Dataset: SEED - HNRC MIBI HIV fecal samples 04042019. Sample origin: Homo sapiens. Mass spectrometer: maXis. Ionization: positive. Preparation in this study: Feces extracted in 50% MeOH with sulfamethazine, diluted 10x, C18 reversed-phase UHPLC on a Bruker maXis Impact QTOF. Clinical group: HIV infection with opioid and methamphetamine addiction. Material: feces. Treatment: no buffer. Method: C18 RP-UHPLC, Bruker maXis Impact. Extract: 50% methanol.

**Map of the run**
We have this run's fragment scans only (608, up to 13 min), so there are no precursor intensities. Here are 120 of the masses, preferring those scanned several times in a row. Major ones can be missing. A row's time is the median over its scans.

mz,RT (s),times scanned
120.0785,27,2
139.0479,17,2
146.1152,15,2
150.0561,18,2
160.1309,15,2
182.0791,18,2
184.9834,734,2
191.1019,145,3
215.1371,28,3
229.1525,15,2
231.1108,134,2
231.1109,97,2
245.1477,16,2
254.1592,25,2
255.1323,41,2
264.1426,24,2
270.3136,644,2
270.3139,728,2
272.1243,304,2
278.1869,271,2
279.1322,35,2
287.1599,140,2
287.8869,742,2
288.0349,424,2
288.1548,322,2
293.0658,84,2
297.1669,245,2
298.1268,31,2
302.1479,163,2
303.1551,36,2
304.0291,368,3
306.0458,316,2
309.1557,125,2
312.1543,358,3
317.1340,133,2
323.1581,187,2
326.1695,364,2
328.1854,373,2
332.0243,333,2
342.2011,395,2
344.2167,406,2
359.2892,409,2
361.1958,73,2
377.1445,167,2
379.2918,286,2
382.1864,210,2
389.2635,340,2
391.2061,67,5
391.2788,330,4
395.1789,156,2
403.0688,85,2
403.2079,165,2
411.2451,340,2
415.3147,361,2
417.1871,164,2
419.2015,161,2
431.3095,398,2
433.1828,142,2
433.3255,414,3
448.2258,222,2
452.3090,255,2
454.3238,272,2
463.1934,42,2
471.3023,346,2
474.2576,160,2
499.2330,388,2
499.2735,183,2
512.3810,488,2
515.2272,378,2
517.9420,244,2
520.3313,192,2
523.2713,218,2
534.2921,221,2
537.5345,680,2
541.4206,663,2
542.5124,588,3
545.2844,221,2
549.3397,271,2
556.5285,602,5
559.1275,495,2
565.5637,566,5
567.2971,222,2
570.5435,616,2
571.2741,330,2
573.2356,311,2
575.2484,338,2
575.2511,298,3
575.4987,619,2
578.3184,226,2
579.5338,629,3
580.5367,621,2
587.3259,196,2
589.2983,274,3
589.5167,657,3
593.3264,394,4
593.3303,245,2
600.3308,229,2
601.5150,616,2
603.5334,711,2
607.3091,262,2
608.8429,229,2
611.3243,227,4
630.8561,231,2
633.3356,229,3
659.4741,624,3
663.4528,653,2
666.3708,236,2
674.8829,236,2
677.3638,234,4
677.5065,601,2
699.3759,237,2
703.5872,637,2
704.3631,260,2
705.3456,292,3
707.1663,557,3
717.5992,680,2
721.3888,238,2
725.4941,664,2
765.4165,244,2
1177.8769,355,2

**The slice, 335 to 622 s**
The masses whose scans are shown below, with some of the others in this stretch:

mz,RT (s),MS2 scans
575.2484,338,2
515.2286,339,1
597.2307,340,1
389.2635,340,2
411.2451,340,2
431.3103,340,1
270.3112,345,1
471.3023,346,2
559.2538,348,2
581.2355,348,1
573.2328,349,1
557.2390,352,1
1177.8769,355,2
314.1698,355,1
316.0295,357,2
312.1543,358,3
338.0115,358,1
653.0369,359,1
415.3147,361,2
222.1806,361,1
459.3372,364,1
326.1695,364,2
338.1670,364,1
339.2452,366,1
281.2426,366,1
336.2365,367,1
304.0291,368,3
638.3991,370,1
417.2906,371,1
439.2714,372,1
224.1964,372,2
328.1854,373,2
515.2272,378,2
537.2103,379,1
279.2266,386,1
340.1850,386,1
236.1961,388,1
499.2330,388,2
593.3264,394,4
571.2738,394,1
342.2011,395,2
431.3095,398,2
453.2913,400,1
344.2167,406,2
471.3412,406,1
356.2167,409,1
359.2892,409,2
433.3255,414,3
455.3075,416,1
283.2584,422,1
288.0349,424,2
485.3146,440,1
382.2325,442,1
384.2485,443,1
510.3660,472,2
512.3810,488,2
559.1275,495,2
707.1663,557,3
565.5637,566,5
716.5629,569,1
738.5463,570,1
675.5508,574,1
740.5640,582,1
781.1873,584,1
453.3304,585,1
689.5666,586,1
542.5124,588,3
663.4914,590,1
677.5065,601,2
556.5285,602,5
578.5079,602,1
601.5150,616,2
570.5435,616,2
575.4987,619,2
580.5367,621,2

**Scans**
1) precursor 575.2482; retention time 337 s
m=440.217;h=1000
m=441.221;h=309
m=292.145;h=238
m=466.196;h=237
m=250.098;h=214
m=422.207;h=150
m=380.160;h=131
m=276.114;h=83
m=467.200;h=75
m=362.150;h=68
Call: para-Hydroxyatorvastatin, CC(C)c1c(C(=O)Nc2ccc(O)cc2)c(-c2ccccc2)c(-c2ccc(F)cc2)n1CCC(O)CC(O)CC(=O)O or a close isomer (C33H35FN2O6, [M+H]+). Confidence 0.98. Class: Pyrroles.
Candidates for C33H35FN2O6 [M+H]+, with the chance of each:
- para-Hydroxyatorvastatin, CC(C)c1c(C(=O)Nc2ccc(O)cc2)c(-c2ccccc2)c(-c2ccc(F)cc2)n1CCC(O)CC(O)CC(=O)O 0.42
- ortho-Hydroxyatorvastatin, CC(C)c1c(C(=O)Nc2ccccc2O)c(-c2ccccc2)c(-c2ccc(F)cc2)n1CCC(O)CC(O)CC(=O)O 0.12
- none of these 0.46

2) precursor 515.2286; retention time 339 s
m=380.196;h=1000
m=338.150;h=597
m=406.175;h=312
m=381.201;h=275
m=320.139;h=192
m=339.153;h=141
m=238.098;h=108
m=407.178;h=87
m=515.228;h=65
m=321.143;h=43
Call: C31H32FN2O4+; most likely C31H31FN2O4 as [M+H]+. No structure assigned. Confidence 0.85.
Candidates for C31H31FN2O4 [M+H]+, with the chance of each:
- CC(C)c1c(C(=O)Nc2ccc(O)cc2)c(-c2ccccc2)c(-c2ccc(F)cc2)n1CCCCC(=O)O (in silico) 0.16
- none of these 0.84

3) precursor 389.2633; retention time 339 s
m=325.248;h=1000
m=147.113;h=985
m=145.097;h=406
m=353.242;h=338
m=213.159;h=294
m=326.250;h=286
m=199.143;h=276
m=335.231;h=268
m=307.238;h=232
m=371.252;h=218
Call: Composition C24H37O4+; not identified further. This scan alone may not settle the call. Some main peaks are unassigned, so the spectrum may be mixed.

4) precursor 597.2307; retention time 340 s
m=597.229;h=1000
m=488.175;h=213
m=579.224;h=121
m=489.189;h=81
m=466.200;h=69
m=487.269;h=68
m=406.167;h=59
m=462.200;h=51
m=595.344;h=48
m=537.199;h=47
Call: Elutes with scan 1, and together they fit one molecule, C33H35FN2O6, as [M+H]+ there and [M+Na]+ here. Without that clue: Losses from the precursor: H2O to 579.224. Ranked ion formulas (unconfirmed): C32H38ClN2O7+ 0.09.

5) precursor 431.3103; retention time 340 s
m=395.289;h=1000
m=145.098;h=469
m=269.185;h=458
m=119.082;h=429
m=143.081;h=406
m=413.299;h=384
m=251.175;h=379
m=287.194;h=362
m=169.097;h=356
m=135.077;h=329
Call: Composition C27H43O4+; not identified further. This scan alone may not settle the call. Some main peaks are unassigned, so the spectrum may be mixed.

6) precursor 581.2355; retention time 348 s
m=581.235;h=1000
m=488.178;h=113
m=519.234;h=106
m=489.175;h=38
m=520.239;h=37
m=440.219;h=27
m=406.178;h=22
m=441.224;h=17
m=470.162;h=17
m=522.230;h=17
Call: Losses from the precursor: C2H8NO4P to 440.219. Ranked ion formulas (unconfirmed): C33H33N4O6+ 0.14.

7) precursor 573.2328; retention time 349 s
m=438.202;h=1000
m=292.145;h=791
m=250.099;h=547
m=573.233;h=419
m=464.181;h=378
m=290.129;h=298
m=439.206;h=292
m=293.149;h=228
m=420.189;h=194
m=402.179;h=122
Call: C33H34FN2O6+; most likely C33H33FN2O6 as [M+H]+. No structure assigned. Confidence 0.94.

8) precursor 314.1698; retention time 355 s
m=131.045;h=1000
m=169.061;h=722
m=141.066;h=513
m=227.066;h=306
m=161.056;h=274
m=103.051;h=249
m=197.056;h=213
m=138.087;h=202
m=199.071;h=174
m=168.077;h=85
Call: Tentative composition C19H24NO3+. This scan alone may not settle the call. Some main peaks are unassigned, so the spectrum may be mixed.

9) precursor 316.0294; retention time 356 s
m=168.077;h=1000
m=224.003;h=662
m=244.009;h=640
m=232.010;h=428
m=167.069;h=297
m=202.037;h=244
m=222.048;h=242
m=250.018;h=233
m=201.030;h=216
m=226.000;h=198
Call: Composition C14H10ClF3NO2+; not identified further. Confidence 0.97. Class: Benzoxazines. This scan alone may not settle the call.
Peak assignments:
- 222.048 C12H10ClFN+ (C2F2O2 lost)

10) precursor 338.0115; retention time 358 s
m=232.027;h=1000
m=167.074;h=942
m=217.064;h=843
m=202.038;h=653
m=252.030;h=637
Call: [M+Na]+ of C14H9ClF3NO2; best candidate, uncertain: Efavirenz, O=C1Nc2ccc(Cl)cc2C(C#CC2CC2)(C(F)(F)F)O1. Confidence 0.59. Class: Benzoxazines. Another ion of the same compound would help confirm this.

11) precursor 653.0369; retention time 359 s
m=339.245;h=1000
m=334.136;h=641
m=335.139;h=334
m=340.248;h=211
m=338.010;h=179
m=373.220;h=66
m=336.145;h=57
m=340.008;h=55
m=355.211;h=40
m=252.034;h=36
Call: Composition C28H18Cl2F6N2NaO4+; not identified further. Another ion of the same compound would help confirm this. Some main peaks are unassigned, so the spectrum may be mixed.

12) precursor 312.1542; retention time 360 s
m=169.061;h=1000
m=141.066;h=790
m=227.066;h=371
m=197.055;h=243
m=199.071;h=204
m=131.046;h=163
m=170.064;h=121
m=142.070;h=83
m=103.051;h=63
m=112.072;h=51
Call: Tentative composition C19H22NO3+. This scan alone may not settle the call. Some main peaks are unassigned, so the spectrum may be mixed.

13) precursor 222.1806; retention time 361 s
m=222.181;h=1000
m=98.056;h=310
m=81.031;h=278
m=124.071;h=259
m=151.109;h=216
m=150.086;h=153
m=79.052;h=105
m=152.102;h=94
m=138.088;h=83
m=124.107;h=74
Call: [M+Na]+ of C12H25NO; a weak lead is Dodecanamide, CCCCCCCCCCCC(N)=O or something close to it. Another ion of the same compound would help confirm this. Confidence 0.53.
Peak assignments:
- 222.181 C12H25NNaO+ precursor
- 151.109 C8H16NaO+ (C4H9N lost)
- 138.088 C6H13NNaO+ (C6H12 lost)
- 98.056 C3H9NNaO+
- 81.031 C3H6NaO+

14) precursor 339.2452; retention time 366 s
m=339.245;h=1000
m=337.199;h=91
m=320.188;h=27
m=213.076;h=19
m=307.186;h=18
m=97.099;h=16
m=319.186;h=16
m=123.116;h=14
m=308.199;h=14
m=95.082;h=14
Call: Not annotated.

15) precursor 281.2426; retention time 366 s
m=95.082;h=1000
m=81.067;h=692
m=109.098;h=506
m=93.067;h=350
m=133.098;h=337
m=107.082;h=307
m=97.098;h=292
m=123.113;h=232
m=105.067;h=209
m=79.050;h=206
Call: Ranked ion formulas (unconfirmed): C16H34NaO2+ 0.09.

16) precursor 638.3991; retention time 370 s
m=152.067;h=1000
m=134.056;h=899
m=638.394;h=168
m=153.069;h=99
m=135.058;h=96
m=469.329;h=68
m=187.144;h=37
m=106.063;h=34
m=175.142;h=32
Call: Composition C38H56NO7+; not identified further. Confidence 0.98. Class: Prenol lipids.
Peak assignments:
- 469.329 C30H45O4+

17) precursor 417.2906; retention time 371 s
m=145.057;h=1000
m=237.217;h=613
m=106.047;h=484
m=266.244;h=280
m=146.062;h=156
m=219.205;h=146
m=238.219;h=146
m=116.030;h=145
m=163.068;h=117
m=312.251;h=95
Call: Composition C21H41N2O6+; not identified further. This scan alone may not settle the call.

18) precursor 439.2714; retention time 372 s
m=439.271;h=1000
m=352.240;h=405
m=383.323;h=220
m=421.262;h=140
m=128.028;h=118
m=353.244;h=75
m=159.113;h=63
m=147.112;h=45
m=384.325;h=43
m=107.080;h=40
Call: Losses from the precursor: H2O to 421.262. Low-mass fragments fit 147.112 C6H15N2O2+.

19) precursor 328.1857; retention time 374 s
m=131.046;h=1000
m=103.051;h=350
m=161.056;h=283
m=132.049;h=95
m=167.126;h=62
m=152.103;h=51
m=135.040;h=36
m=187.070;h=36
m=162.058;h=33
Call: Tentative composition C20H26NO3+. This scan alone may not settle the call. Some main peaks are unassigned, so the spectrum may be mixed.

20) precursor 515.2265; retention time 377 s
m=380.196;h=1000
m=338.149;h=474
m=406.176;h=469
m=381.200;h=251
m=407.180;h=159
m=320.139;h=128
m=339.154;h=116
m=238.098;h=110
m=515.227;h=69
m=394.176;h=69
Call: C31H32FN2O4+; most likely C31H31FN2O4 as [M+H]+. No structure assigned. Confidence 0.84.
Candidates for C31H31FN2O4 [M+H]+, with the chance of each:
- CC(C)c1c(C(=O)Nc2ccc(O)cc2)c(-c2ccccc2)c(-c2ccc(F)cc2)n1CCCCC(=O)O (in silico) 0.16
- none of these 0.84
Peak assignments:
- 406.176 C28H24NO2+

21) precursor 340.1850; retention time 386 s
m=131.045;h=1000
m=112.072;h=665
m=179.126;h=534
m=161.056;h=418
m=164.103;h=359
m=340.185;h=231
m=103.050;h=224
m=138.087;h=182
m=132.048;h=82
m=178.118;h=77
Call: Tentative composition C21H26NO3+. This scan alone may not settle the call. Some main peaks are unassigned, so the spectrum may be mixed.

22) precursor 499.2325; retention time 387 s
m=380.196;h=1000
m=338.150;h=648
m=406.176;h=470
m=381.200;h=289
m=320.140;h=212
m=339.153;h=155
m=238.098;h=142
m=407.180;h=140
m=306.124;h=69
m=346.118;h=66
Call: Composition C31H32FN2O3+; not identified further.

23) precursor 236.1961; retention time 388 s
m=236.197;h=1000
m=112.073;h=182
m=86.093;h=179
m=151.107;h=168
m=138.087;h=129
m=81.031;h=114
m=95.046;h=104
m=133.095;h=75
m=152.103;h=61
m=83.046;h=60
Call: C13H27NNaO+; most likely C13H27NO as [M+Na]+. No structure assigned. Confidence 0.90. Class: Fatty Acyls. Another ion of the same compound would help confirm this.
Peak assignments:
- 236.197 C13H27NNaO+ precursor
- 112.073 C4H11NNaO+
- 95.046 C4H8NaO+
- 83.046 C3H8NaO+
- 81.031 C3H6NaO+

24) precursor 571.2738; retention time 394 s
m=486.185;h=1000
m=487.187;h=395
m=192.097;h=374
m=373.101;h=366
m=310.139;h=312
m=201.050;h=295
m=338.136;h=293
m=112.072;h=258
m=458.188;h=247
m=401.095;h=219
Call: Composition C34H39N2O6+; not identified further. Confidence 0.98. Class: Benzodioxoles.
Peak assignments:
- 338.136 C20H20NO4+
- 201.050 C7H9N2O5+

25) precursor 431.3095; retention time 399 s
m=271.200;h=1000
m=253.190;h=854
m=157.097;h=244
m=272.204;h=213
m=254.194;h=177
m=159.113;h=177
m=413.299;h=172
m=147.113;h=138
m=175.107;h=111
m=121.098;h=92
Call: Composition C27H43O4+; not identified further. This scan alone may not settle the call. Some main peaks are unassigned, so the spectrum may be mixed.

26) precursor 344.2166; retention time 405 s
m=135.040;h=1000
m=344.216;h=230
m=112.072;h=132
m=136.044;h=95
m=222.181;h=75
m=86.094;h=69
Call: Tentative composition C21H30NO3+. This scan alone may not settle the call. Some main peaks are unassigned, so the spectrum may be mixed.

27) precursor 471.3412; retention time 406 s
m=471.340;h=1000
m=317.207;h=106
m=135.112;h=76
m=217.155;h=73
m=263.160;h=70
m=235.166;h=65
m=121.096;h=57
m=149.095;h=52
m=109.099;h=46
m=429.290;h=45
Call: Low-mass fragments fit 121.096 C4H13N2O2+. Ranked ion formulas (unconfirmed): C25H47N2O6+ 0.21.

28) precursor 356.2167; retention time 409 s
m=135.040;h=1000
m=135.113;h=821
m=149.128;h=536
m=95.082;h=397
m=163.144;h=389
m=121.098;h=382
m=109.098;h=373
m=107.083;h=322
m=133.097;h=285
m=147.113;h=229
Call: Composition C22H30NO3+; not identified further. This scan alone may not settle the call. Some main peaks are unassigned, so the spectrum may be mixed.

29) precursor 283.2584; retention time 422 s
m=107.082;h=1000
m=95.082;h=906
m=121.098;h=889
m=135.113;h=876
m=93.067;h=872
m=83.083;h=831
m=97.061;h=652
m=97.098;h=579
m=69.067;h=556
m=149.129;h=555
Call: Tentative composition C18H35O2+. Another ion of the same compound would help confirm this. Some main peaks are unassigned, so the spectrum may be mixed.

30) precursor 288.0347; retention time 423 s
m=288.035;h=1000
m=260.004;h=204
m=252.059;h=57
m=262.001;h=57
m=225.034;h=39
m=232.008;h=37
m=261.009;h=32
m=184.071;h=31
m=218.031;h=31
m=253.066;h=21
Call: Losses from the precursor: C2H4 to 260.004, HCl to 252.059.

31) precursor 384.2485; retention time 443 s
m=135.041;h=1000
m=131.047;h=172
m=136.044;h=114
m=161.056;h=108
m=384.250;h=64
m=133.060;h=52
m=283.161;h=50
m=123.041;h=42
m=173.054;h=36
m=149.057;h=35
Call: Tentative composition C24H34NO3+. This scan alone may not settle the call. Some main peaks are unassigned, so the spectrum may be mixed.

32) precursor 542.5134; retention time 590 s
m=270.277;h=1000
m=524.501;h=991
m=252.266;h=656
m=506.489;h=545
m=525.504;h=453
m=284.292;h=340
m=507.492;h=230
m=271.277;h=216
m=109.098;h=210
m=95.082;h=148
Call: C33H68NO4+; most likely C33H67NO4 as [M+H]+. No structure assigned. Confidence 0.94. Class: Sphingolipids.
Peak assignments:
- 524.501 C33H66NO3+ (H2O lost)
- 506.489 C33H64NO2+ (2 H2O lost)
- 284.292 C18H38NO+
- 270.277 C17H36NO+
- 252.266 C17H34N+

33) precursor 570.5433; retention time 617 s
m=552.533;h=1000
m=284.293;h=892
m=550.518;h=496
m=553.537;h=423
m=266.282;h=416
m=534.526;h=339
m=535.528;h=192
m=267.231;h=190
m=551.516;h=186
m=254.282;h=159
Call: C35H72NO4+; most likely C35H71NO4 as [M+H]+. No structure assigned. Confidence 0.97. Class: Sphingolipids.
Peak assignments:
- 552.533 C35H70NO3+ (H2O lost)
- 534.526 C35H68NO2+ (2 H2O lost)
- 284.293 C18H38NO+
- 267.231 C17H31O2+
- 266.282 C18H36N+
- 254.282 C17H36N+

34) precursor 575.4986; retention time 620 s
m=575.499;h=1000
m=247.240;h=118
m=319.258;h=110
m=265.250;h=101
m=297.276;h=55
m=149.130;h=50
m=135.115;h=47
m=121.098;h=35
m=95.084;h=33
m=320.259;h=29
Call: C35H68NaO4+; most likely C35H68O4 as [M+Na]+. No structure assigned. Another ion of the same compound would help confirm this. Confidence 0.71.
Peak assignments:
- 575.499 C35H68NaO4+ precursor
- 319.258 C19H36NaO2+
- 297.276 C19H37O2+
- 265.250 C16H34NaO+

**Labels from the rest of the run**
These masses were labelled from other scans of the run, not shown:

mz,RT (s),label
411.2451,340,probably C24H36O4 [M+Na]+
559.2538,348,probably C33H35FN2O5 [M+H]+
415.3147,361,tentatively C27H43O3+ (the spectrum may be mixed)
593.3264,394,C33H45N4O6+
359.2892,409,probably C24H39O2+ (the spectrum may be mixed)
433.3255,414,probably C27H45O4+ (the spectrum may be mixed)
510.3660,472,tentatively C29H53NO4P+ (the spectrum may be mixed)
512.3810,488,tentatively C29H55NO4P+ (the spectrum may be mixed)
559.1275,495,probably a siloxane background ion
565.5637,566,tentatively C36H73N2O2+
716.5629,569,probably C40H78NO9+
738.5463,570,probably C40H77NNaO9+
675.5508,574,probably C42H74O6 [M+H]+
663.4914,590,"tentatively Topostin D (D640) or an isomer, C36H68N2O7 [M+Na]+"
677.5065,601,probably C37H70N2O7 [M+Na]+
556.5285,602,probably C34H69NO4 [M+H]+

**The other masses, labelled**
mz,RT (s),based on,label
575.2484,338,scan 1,"para-Hydroxyatorvastatin or an isomer, C33H35FN2O6 [M+H]+"
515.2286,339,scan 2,probably C31H31FN2O4 [M+H]+
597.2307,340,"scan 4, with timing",probably [M+Na]+ of the molecule that gives 575.2484 (para-Hydroxyatorvastatin or an isomer)
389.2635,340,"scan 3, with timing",probably [M+H]+ of the molecule that gives 411.2451 (C24H36O4)
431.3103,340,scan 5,probably C27H43O4+ (the spectrum may be mixed)
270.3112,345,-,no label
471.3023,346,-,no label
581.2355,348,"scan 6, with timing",probably [M+Na]+ of the molecule that gives 559.2538 (C33H35FN2O5)
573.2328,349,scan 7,probably C33H33FN2O6 [M+H]+
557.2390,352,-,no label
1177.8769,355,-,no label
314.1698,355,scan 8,tentatively C19H24NO3+ (the spectrum may be mixed)
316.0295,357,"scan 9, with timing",probably [M+H]+ of the molecule that gives 338.0115 (tentatively Efavirenz)
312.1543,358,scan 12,tentatively C19H22NO3+ (the spectrum may be mixed)
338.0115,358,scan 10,"tentatively Efavirenz, C14H9ClF3NO2 [M+Na]+"
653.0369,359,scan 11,probably C28H18Cl2F6N2NaO4+ (the spectrum may be mixed)
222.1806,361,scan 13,"tentatively Dodecanamide or an isomer, C12H25NO [M+Na]+, usually a lab contaminant"
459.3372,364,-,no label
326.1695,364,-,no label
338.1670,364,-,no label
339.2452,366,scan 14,no label
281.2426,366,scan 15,no label
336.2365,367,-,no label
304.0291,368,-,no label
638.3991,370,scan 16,C38H56NO7+
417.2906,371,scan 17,probably C21H41N2O6+
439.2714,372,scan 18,no label
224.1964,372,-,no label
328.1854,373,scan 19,tentatively C20H26NO3+ (the spectrum may be mixed)
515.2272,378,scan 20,probably C31H31FN2O4 [M+H]+
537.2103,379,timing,probably [M+Na]+ of the molecule that gives 515.2272 (C31H31FN2O4)
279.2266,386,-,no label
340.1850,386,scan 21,tentatively C21H26NO3+ (the spectrum may be mixed)
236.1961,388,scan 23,probably C13H27NO [M+Na]+
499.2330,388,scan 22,probably C31H32FN2O3+
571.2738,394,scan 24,C34H39N2O6+
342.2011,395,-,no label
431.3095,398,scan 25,probably C27H43O4+ (the spectrum may be mixed)
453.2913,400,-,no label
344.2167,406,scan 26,tentatively C21H30NO3+ (the spectrum may be mixed)
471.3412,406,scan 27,no label
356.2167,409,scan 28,probably C22H30NO3+ (the spectrum may be mixed)
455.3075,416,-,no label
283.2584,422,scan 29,tentatively C18H35O2+ (the spectrum may be mixed)
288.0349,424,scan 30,no label
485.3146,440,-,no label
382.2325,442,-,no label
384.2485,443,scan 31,tentatively C24H34NO3+ (the spectrum may be mixed)
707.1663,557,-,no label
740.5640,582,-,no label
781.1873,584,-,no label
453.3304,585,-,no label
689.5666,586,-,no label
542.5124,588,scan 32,probably C33H67NO4 [M+H]+
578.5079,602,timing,probably [M+Na]+ of the molecule that gives 556.5285 (C34H69NO4)
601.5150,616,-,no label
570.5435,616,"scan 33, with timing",probably [M+NH4]+ of the molecule that gives 575.4987 (C35H68O4)
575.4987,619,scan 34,probably C35H68O4 [M+Na]+
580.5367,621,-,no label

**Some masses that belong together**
- At 338 s, 2 masses probably come from one molecule, para-Hydroxyatorvastatin or an isomer (C33H35FN2O6): 575.2484 [M+H]+ and 597.2307 [M+Na]+.
- At 340 s, 2 masses probably come from one molecule, C24H36O4: 411.2451 [M+Na]+ and 389.2635 [M+H]+.
- At 348 s, 2 masses probably come from one molecule, C33H35FN2O5: 559.2538 [M+H]+ and 581.2355 [M+Na]+.
- At 358 s, 2 masses probably come from one molecule, tentatively Efavirenz (C14H9ClF3NO2): 338.0115 [M+Na]+ and 316.0295 [M+H]+.
- At 378 s, 2 masses probably come from one molecule, C31H31FN2O4: 515.2272 [M+H]+ and 537.2103 [M+Na]+.
- At 602 s, 2 masses probably come from one molecule, C34H69NO4: 556.5285 [M+H]+ and 578.5079 [M+Na]+.
- At 619 s, 2 masses probably come from one molecule, C35H68O4: 575.4987 [M+Na]+ and 570.5435 [M+NH4]+.